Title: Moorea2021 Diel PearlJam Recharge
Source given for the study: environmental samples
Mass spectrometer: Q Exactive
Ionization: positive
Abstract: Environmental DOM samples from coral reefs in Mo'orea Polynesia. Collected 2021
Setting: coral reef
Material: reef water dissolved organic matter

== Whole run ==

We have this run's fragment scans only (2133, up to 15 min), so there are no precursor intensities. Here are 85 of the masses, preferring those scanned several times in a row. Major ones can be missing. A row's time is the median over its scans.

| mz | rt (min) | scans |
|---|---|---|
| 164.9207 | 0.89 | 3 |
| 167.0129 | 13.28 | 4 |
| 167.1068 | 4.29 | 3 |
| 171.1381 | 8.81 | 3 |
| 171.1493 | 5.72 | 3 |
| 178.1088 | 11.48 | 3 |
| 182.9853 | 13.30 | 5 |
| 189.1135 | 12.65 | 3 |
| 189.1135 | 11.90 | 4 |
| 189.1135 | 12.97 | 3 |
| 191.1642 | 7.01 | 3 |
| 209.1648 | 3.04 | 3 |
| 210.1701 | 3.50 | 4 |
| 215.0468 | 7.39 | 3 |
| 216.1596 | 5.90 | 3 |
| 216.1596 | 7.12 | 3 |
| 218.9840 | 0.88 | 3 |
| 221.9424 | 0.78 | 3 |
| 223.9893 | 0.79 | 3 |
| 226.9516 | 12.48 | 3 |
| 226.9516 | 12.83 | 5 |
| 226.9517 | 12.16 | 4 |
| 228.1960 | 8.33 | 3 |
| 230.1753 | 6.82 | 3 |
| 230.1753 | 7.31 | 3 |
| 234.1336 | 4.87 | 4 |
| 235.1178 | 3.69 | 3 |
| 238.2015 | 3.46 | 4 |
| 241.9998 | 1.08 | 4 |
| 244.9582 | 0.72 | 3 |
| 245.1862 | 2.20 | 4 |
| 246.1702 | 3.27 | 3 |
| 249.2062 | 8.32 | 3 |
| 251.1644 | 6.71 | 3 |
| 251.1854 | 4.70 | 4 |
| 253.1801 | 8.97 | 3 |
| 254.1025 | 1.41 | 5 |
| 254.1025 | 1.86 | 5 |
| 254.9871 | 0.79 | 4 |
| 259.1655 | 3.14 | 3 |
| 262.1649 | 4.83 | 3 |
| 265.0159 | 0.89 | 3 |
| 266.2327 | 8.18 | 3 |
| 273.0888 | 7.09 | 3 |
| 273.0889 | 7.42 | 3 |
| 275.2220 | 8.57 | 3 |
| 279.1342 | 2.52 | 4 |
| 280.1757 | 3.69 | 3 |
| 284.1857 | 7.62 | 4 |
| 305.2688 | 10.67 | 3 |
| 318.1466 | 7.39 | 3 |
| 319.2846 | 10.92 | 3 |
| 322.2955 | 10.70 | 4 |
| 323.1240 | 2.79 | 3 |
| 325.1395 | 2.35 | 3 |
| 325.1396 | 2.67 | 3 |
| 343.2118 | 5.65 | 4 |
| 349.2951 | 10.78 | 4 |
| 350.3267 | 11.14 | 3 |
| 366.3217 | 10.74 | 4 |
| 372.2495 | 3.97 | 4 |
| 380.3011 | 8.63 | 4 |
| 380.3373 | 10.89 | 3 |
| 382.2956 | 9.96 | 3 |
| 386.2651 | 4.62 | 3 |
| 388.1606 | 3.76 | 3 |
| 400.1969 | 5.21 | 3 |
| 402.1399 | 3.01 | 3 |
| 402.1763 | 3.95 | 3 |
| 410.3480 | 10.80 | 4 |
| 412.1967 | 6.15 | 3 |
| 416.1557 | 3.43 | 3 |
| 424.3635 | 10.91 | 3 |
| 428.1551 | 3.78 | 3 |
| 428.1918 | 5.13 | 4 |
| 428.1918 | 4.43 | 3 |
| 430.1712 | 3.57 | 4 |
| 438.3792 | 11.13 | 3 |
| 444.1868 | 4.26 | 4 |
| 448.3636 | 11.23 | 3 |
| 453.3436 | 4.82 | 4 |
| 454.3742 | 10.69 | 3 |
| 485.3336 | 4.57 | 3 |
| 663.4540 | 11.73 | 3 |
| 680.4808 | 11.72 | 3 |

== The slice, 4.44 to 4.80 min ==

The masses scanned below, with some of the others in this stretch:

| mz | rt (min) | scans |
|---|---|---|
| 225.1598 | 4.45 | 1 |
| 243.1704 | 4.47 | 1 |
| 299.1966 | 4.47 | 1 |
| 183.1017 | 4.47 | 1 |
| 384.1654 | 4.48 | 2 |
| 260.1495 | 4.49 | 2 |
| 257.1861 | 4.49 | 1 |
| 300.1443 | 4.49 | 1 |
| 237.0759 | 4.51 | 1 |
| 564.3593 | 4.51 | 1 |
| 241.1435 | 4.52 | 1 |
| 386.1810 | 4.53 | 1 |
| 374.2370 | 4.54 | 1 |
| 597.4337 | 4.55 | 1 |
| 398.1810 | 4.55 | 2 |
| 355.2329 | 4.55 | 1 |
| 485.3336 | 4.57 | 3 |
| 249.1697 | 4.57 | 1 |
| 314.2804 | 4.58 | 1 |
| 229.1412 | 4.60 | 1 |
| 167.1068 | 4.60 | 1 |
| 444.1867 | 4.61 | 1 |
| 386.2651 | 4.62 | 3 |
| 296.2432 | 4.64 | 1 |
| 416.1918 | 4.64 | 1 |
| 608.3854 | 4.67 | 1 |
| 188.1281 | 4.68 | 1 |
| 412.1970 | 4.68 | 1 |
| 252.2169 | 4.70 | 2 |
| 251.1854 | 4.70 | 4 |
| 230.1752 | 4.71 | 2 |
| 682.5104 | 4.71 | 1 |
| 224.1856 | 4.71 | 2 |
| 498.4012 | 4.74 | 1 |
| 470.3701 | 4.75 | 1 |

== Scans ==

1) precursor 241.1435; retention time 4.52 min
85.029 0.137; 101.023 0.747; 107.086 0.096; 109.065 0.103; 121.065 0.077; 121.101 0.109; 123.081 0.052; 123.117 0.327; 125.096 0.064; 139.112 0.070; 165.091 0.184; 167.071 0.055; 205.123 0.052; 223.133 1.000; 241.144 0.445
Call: C13H21O4+; most likely C13H20O4 as [M+H]+. No structure assigned.
Peaks: 241.144 C13H21O4+ precursor; 223.133 C13H19O3+ (H2O lost); 205.123 C13H17O2+ (2 H2O lost); 167.071 C9H11O3+ (C4H10O lost); 165.091 C10H13O2+ (C3H8O2 lost); 139.112 C9H15O+; 125.096 C8H13O+; 123.117 C9H15+; 123.081 C8H11O+; 121.101 C9H13+; 121.065 C8H9O+; 109.065 C7H9O+; 107.086 C8H11+; 101.023 C4H5O3+; 85.029 C4H5O2+

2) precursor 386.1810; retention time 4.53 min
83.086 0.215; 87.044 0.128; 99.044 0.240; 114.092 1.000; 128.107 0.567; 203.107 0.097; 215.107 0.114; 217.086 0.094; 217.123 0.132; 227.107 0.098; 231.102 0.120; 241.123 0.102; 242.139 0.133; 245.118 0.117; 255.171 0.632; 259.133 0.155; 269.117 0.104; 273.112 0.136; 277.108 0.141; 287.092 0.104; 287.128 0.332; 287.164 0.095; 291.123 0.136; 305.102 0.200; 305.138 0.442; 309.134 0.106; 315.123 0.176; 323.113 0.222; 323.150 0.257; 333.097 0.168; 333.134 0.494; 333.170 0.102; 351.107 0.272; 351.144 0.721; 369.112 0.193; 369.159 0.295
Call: Ion formula C18H28NO8+; adduct and structure open.
Peaks: 351.144 C18H23O7+ (H2O + NH3 lost); 333.134 C18H21O6+ (2 H2O + NH3 lost); 323.150 C17H23O6+ (CH5NO2 lost); 323.113 C16H19O7+; 315.123 C18H19O5+; 309.134 C16H21O6+ (C2H7NO2 lost); 305.138 C17H21O5+; 305.102 C16H17O6+; 291.123 C16H19O5+; 287.128 C17H19O4+; 287.092 C16H15O5+; 277.108 C15H17O5+; 273.112 C16H17O4+; 269.117 C17H17O3+; 259.133 C16H19O3+; 245.118 C15H17O3+; 242.139 C12H20NO4+; 241.123 C16H17O2+; 227.107 C15H15O2+; 217.123 C14H17O2+; 203.107 C13H15O2+; 99.044 C5H7O2+; 87.044 C4H7O2+; 83.086 C6H11+

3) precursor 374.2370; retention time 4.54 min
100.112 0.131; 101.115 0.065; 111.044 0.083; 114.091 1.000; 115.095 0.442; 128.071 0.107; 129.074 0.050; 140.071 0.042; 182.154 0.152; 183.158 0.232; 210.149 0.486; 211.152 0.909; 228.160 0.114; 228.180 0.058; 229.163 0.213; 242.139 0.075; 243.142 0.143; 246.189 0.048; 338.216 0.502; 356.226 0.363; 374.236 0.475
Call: Tentative composition C18H33N2O6+. The selected precursor is its M+1 isotope peak.

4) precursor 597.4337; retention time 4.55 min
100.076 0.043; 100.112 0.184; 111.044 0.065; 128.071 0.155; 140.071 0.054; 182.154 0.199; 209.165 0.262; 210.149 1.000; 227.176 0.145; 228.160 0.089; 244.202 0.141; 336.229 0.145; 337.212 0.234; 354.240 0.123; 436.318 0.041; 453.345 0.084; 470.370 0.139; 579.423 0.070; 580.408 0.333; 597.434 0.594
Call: C30H57N6O6+; most likely C30H56N6O6 as [M+H]+. No structure assigned. Class: Fatty Acyls.
Peaks: 597.434 C30H57N6O6+ precursor; 580.408 C30H54N5O6+ (NH3 lost); 579.423 C30H55N6O5+ (H2O lost); 470.370 C24H48N5O4+; 436.318 C24H42N3O4+; 354.240 C18H32N3O4+; 337.212 C18H29N2O4+; 336.229 C18H30N3O3+; 244.202 C12H26N3O2+; 228.160 C12H22NO3+; 227.176 C12H23N2O2+; 210.149 C12H20NO2+; 209.165 C12H21N2O+; 182.154 C11H20NO+; 140.071 C7H10NO2+; 128.071 C6H10NO2+; 111.044 C6H7O2+; 100.112 C6H14N+; 100.076 C5H10NO+
Structure candidates for C30H56N6O6 [M+H]+, most likely first: NC(=O)CCCCC(=O)NCCCCCCNC(=O)CCCCC(=O)NCCCCCCNC(=O)CCCCC(N)=O (in silico), p=14%; something else, p=86%

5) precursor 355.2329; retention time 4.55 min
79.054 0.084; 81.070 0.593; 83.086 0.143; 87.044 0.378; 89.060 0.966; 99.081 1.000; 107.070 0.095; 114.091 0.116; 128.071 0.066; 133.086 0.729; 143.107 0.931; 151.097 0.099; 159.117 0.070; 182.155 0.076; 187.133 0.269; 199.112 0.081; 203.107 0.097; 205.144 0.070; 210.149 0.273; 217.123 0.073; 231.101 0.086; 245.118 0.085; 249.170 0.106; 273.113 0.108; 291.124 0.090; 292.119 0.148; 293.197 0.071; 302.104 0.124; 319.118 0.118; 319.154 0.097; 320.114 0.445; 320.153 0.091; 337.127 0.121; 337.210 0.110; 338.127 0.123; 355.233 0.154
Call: C16H35O8+; most likely C16H34O8 as [M+H]+. No structure assigned.
Peaks: 355.233 C16H35O8+ precursor; 293.197 C14H29O6+ (C2H6O2 lost); 249.170 C12H25O5+; 205.144 C10H21O4+; 187.133 C10H19O3+; 159.117 C12H15+; 151.097 C6H15O4+; 143.107 C8H15O2+; 133.086 C6H13O3+; 107.070 C4H11O3+; 99.081 C6H11O+; 89.060 C4H9O2+; 87.044 C4H7O2+; 83.086 C6H11+; 81.070 C6H9+; 79.054 C6H7+

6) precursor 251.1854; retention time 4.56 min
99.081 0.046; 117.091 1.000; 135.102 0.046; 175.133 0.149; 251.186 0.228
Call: C12H27O5+; most likely C12H26O5 as [M+H]+. No structure assigned. Class: Organooxygen compounds.
Peaks: 251.186 C12H27O5+ precursor; 175.133 C9H19O3+ (C3H8O2 lost); 135.102 C6H15O3+; 117.091 C6H13O2+; 99.081 C6H11O+
Structure candidates for C12H26O5 [M+H]+, most likely first: CC(O)COCC(C)OC(C)COCC(C)O, p=29%; Tetrapropylene glycol, CC(O)COC(C)COC(C)COC(C)CO, p=18%; CC(O)COC(C)COCC(C)OCC(C)O, p=17%; 1-[2-[2-(2-hydroxypropoxy)propoxy]propoxy]propan-2-ol, CC(O)COCC(C)OCC(C)OCC(C)O, p=9%; 3-[3-[3-(3-hydroxypropoxy)propoxy]propoxy]propan-1-ol, OCCCOCCCOCCCOCCCO, p=9%; something else, p=18%

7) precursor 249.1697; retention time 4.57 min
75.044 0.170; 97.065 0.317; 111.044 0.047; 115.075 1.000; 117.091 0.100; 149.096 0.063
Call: C12H25O5+; most likely C12H24O5 as [M+H]+. No structure assigned.
Peaks: 149.096 C10H13O+; 117.091 C6H13O2+; 115.075 C6H11O2+; 111.044 C6H7O2+; 97.065 C6H9O+; 75.044 C3H7O2+

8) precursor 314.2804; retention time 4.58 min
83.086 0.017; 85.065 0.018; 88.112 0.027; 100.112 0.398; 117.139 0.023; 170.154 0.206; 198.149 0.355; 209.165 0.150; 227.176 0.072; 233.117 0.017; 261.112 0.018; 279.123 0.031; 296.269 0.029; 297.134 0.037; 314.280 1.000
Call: C17H36N3O2+; most likely C17H35N3O2 as [M+H]+. No structure assigned.
Peaks: 314.280 C17H36N3O2+ precursor; 296.269 C17H34N3O+ (H2O lost); 227.176 C12H23N2O2+ (C5H13N lost); 198.149 C11H20NO2+; 170.154 C10H20NO+; 117.139 C6H17N2+; 100.112 C6H14N+; 88.112 C5H14N+; 85.065 C5H9O+; 83.086 C6H11+
Structure candidates for C17H35N3O2 [M+H]+, most likely first: CCCCCNC(=O)CCCCC(=O)NCCCCCCN (in silico), p=20%; something else, p=80%

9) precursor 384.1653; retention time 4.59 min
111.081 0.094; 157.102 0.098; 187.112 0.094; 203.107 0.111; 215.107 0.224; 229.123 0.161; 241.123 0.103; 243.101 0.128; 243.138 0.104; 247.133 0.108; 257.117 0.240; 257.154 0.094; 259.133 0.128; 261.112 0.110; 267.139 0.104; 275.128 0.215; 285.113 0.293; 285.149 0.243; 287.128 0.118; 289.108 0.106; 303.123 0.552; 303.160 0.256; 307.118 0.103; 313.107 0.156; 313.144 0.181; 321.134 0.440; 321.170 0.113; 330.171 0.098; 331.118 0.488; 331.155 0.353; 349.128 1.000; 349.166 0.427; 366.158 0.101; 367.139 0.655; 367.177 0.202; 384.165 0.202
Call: Ion formula C18H26NO8+; adduct and structure open.
Peaks: 384.165 C18H26NO8+ precursor; 367.139 C18H23O8+ (NH3 lost); 349.128 C18H21O7+ (H2O + NH3 lost); 331.118 C18H19O6+ (2 H2O + NH3 lost); 321.134 C17H21O6+ (CH5NO2 lost); 313.107 C18H17O5+; 307.118 C16H19O6+ (C2H7NO2 lost); 303.123 C17H19O5+; 289.108 C16H17O5+; 287.128 C17H19O4+; 285.113 C17H17O4+; 275.128 C16H19O4+; 261.112 C15H17O4+; 259.133 C16H19O3+; 257.154 C17H21O2+; 257.117 C16H17O3+; 247.133 C15H19O3+; 243.138 C16H19O2+; 243.101 C15H15O3+; 241.123 C16H17O2+; 229.123 C15H17O2+; 215.107 C14H15O2+; 203.107 C13H15O2+; 187.112 C13H15O+; 157.102 C12H13+; 111.081 C7H11O+

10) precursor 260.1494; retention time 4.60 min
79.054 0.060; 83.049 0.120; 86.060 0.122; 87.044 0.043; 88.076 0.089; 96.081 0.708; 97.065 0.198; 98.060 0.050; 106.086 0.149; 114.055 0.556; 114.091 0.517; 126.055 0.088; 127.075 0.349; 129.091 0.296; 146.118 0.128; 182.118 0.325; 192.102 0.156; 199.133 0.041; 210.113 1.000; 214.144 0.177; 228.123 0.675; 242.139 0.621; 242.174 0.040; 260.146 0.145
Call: C12H22NO5+; most likely C12H21NO5 as [M+H]+. No structure assigned. Class: Fatty Acyls.
Peaks: 242.139 C12H20NO4+ (H2O lost); 228.123 C11H18NO4+ (CH4O lost); 214.144 C11H20NO3+ (CH2O2 lost); 210.113 C11H16NO3+; 199.133 C11H19O3+ (CH3NO2 lost); 192.102 C11H14NO2+; 182.118 C10H16NO2+ (C2H6O3 lost); 146.118 C7H16NO2+; 129.091 C7H13O2+; 127.075 C7H11O2+; 126.055 C6H8NO2+; 114.091 C6H12NO+; 114.055 C5H8NO2+; 106.086 C4H12NO2+; 98.060 C5H8NO+; 97.065 C6H9O+; 96.081 C6H10N+; 88.076 C4H10NO+; 87.044 C4H7O2+; 86.060 C4H8NO+; 83.049 C5H7O+; 79.054 C6H7+

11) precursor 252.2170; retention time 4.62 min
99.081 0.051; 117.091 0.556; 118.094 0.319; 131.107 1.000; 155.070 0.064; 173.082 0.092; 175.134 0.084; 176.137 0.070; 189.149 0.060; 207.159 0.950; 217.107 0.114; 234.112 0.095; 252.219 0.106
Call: C12H30NO4+; most likely C12H26O4 as [M+NH4]+. No structure assigned. Class: Organooxygen compounds.
Peaks: 252.219 C12H30NO4+ precursor; 207.159 C10H23O4+ (C2H7N lost); 189.149 C10H21O3+; 175.134 C9H19O3+; 131.107 C7H15O2+; 117.091 C6H13O2+; 99.081 C6H11O+

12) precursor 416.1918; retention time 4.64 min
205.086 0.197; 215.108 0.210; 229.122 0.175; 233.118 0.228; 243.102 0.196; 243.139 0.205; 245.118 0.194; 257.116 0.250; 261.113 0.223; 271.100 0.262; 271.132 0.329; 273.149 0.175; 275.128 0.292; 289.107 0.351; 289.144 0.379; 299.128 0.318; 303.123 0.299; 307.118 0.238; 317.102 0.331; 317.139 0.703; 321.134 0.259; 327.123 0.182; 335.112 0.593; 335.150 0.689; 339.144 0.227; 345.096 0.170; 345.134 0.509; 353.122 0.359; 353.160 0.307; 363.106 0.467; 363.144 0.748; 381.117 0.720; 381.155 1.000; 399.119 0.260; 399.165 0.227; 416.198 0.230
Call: C19H30NO9+; most likely C19H26O9 as [M+NH4]+. No structure assigned.
Peaks: 399.165 C19H27O9+ (NH3 lost); 381.155 C19H25O8+ (H2O + NH3 lost); 363.144 C19H23O7+ (2 H2O + NH3 lost); 353.160 C18H25O7+ (CH5NO2 lost); 345.134 C19H21O6+; 339.144 C17H23O7+ (C2H7NO2 lost); 335.150 C18H23O6+; 335.112 C17H19O7+; 327.123 C19H19O5+; 321.134 C17H21O6+; 317.139 C18H21O5+; 317.102 C17H17O6+; 307.118 C16H19O6+; 303.123 C17H19O5+; 299.128 C18H19O4+; 289.144 C17H21O4+; 289.107 C16H17O5+; 275.128 C16H19O4+; 273.149 C17H21O3+; 243.139 C16H19O2+; 233.118 C14H17O3+; 205.086 C12H13O3+

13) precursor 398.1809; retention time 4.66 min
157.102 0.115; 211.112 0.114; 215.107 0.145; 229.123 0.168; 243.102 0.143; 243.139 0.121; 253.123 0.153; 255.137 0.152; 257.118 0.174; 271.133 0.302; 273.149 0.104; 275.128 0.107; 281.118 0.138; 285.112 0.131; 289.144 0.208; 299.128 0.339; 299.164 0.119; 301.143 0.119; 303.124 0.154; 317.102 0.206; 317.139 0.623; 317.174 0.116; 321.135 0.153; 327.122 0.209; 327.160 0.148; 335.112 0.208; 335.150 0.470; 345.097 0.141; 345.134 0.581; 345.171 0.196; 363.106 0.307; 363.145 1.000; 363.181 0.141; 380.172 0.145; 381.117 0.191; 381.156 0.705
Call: C19H28NO8+; most likely C19H24O8 as [M+NH4]+. No structure assigned.
Peaks: 363.145 C19H23O7+ (H2O + NH3 lost); 345.134 C19H21O6+ (2 H2O + NH3 lost); 335.150 C18H23O6+ (CH5NO2 lost); 335.112 C17H19O7+; 327.122 C19H19O5+; 317.139 C18H21O5+; 317.102 C17H17O6+; 303.124 C17H19O5+; 301.143 C18H21O4+; 299.128 C18H19O4+; 289.144 C17H21O4+; 285.112 C17H17O4+; 281.118 C18H17O3+; 275.128 C16H19O4+; 273.149 C17H21O3+; 271.133 C17H19O3+; 257.118 C16H17O3+; 255.137 C17H19O2+; 253.123 C17H17O2+; 243.139 C16H19O2+; 229.123 C15H17O2+; 215.107 C14H15O2+; 211.112 C15H15O+; 157.102 C12H13+

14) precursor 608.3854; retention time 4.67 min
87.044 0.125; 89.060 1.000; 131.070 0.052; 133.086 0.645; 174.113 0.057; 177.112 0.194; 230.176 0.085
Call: HO-PEG13-OH, OCCOCCOCCOCCOCCOCCOCCOCCOCCOCCOCCOCCOCCO; C26H54O14, [M+NH4]+. No standard was run. Class: Organooxygen compounds.
Peaks: 230.176 C12H24NO3+; 177.112 C8H17O4+ (piece *CCOCCOCCOCCO); 174.113 C8H16NO3+; 133.086 C6H13O3+ (piece *CCOCCOCCO); 131.070 C6H11O3+; 89.060 C4H9O2+ (piece *CCOCCO); 87.044 C4H7O2+
Structure candidates for C26H54O14 [M+NH4]+, most likely first: HO-PEG13-OH, OCCOCCOCCOCCOCCOCCOCCOCCOCCOCCOCCOCCOCCO, p=95%; something else, p=5%

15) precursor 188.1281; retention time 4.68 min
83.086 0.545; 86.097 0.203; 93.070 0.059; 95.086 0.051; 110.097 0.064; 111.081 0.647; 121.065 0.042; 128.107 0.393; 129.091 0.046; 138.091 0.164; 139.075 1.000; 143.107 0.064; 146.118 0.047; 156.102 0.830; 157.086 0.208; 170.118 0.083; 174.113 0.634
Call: C9H18NO3+; most likely C9H17NO3 as [M+H]+. No structure assigned. Class: Fatty Acyls.
Peaks: 174.113 C8H16NO3+ (CH2 lost); 170.118 C9H16NO2+ (H2O lost); 157.086 C8H13O3+ (CH5N lost); 156.102 C8H14NO2+ (CH4O lost); 146.118 C7H16NO2+ (C2H2O lost); 143.107 C8H15O2+ (CH3NO lost); 139.075 C8H11O2+; 138.091 C8H12NO+; 129.091 C7H13O2+ (C2H5NO lost); 128.107 C7H14NO+ (C2H4O2 lost); 121.065 C8H9O+; 111.081 C7H11O+ (C2H7NO2 lost); 110.097 C7H12N+ (C2H6O3 lost); 95.086 C7H11+ (C2H7NO3 lost); 93.070 C7H9+; 86.097 C5H12N+; 83.086 C6H11+
Structure candidates for C9H17NO3 [M+H]+, most likely first: methyl 8-amino-8-oxooctanoate, COC(=O)CCCCCCC(N)=O, p=35%; 9-amino-9-oxononanoic acid, NC(=O)CCCCCCCC(=O)O, p=4%; something else, p=61%

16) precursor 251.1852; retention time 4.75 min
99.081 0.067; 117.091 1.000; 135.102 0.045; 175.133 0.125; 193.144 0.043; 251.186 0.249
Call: C12H27O5+; most likely C12H26O5 as [M+H]+. No structure assigned. Class: Organooxygen compounds.
Peaks: 251.186 C12H27O5+ precursor; 193.144 C9H21O4+ (C3H6O lost); 175.133 C9H19O3+ (C3H8O2 lost); 135.102 C6H15O3+; 117.091 C6H13O2+; 99.081 C6H11O+
Structure candidates for C12H26O5 [M+H]+, most likely first: CC(O)COCC(C)OC(C)COCC(C)O, p=29%; Tetrapropylene glycol, CC(O)COC(C)COC(C)COC(C)CO, p=18%; CC(O)COC(C)COCC(C)OCC(C)O, p=17%; 1-[2-[2-(2-hydroxypropoxy)propoxy]propoxy]propan-2-ol, CC(O)COCC(C)OCC(C)OCC(C)O, p=9%; 3-[3-[3-(3-hydroxypropoxy)propoxy]propoxy]propan-1-ol, OCCCOCCCOCCCOCCCO, p=9%; something else, p=18%

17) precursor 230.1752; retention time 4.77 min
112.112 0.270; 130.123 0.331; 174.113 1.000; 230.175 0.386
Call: Ion formula C12H24NO3+; adduct and structure open. Class: Piperidines.
Peaks: 230.175 C12H24NO3+ precursor; 174.113 C8H16NO3+ (C4H8 lost); 130.123 C7H16NO+; 112.112 C7H14N+

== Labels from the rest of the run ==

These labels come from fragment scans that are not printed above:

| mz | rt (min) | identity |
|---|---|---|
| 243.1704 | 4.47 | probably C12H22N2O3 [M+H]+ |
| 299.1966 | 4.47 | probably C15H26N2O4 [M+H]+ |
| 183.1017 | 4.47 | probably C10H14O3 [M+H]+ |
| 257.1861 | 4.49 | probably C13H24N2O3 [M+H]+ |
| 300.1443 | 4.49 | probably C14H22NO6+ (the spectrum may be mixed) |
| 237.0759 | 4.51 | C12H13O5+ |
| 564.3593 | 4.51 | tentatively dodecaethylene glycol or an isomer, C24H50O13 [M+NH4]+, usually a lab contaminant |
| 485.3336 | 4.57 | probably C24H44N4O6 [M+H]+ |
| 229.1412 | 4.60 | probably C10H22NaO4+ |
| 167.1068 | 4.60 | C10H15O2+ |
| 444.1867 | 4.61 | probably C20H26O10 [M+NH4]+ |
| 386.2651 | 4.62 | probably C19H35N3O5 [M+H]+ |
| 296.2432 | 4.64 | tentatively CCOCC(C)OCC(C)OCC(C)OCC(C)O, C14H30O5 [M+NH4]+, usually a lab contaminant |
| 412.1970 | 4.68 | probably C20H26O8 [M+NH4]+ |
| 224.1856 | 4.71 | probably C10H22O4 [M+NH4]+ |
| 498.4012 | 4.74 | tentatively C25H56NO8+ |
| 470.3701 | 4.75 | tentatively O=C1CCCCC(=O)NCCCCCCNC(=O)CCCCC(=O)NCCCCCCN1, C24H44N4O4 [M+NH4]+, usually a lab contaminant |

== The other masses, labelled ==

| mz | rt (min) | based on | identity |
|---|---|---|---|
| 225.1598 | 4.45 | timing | probably [M+H-H2O]+ of the molecule that gives 243.1704 (C12H22N2O3) |
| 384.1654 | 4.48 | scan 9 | C18H26NO8+ |
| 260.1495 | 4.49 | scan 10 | probably C12H21NO5 [M+H]+ |
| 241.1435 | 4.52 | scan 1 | probably C13H20O4 [M+H]+ |
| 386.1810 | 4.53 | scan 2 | C18H28NO8+ |
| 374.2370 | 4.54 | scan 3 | perhaps an isotope peak of C18H33N2O6+ |
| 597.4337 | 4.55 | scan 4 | probably C30H56N6O6 [M+H]+ |
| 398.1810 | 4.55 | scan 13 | probably C19H24O8 [M+NH4]+ |
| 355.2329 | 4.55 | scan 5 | probably C16H34O8 [M+H]+, in a PEG-type series, so probably a contaminant |
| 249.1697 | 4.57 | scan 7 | probably C12H24O5 [M+H]+ |
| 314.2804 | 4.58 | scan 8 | probably C17H35N3O2 [M+H]+ |
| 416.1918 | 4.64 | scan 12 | probably C19H26O9 [M+NH4]+ |
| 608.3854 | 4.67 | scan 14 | HO-PEG13-OH, C26H54O14 [M+NH4]+, usually a lab contaminant |
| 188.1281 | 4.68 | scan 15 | probably C9H17NO3 [M+H]+ |
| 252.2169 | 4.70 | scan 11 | probably C12H26O4 [M+NH4]+ |
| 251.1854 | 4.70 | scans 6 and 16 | probably C12H26O5 [M+H]+ |
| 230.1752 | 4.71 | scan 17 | C12H24NO3+ |
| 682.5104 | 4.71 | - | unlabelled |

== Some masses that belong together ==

- At 4.47 min, 2 masses probably come from one molecule, C12H22N2O3: 243.1704 [M+H]+ and 225.1598 [M+H-H2O]+.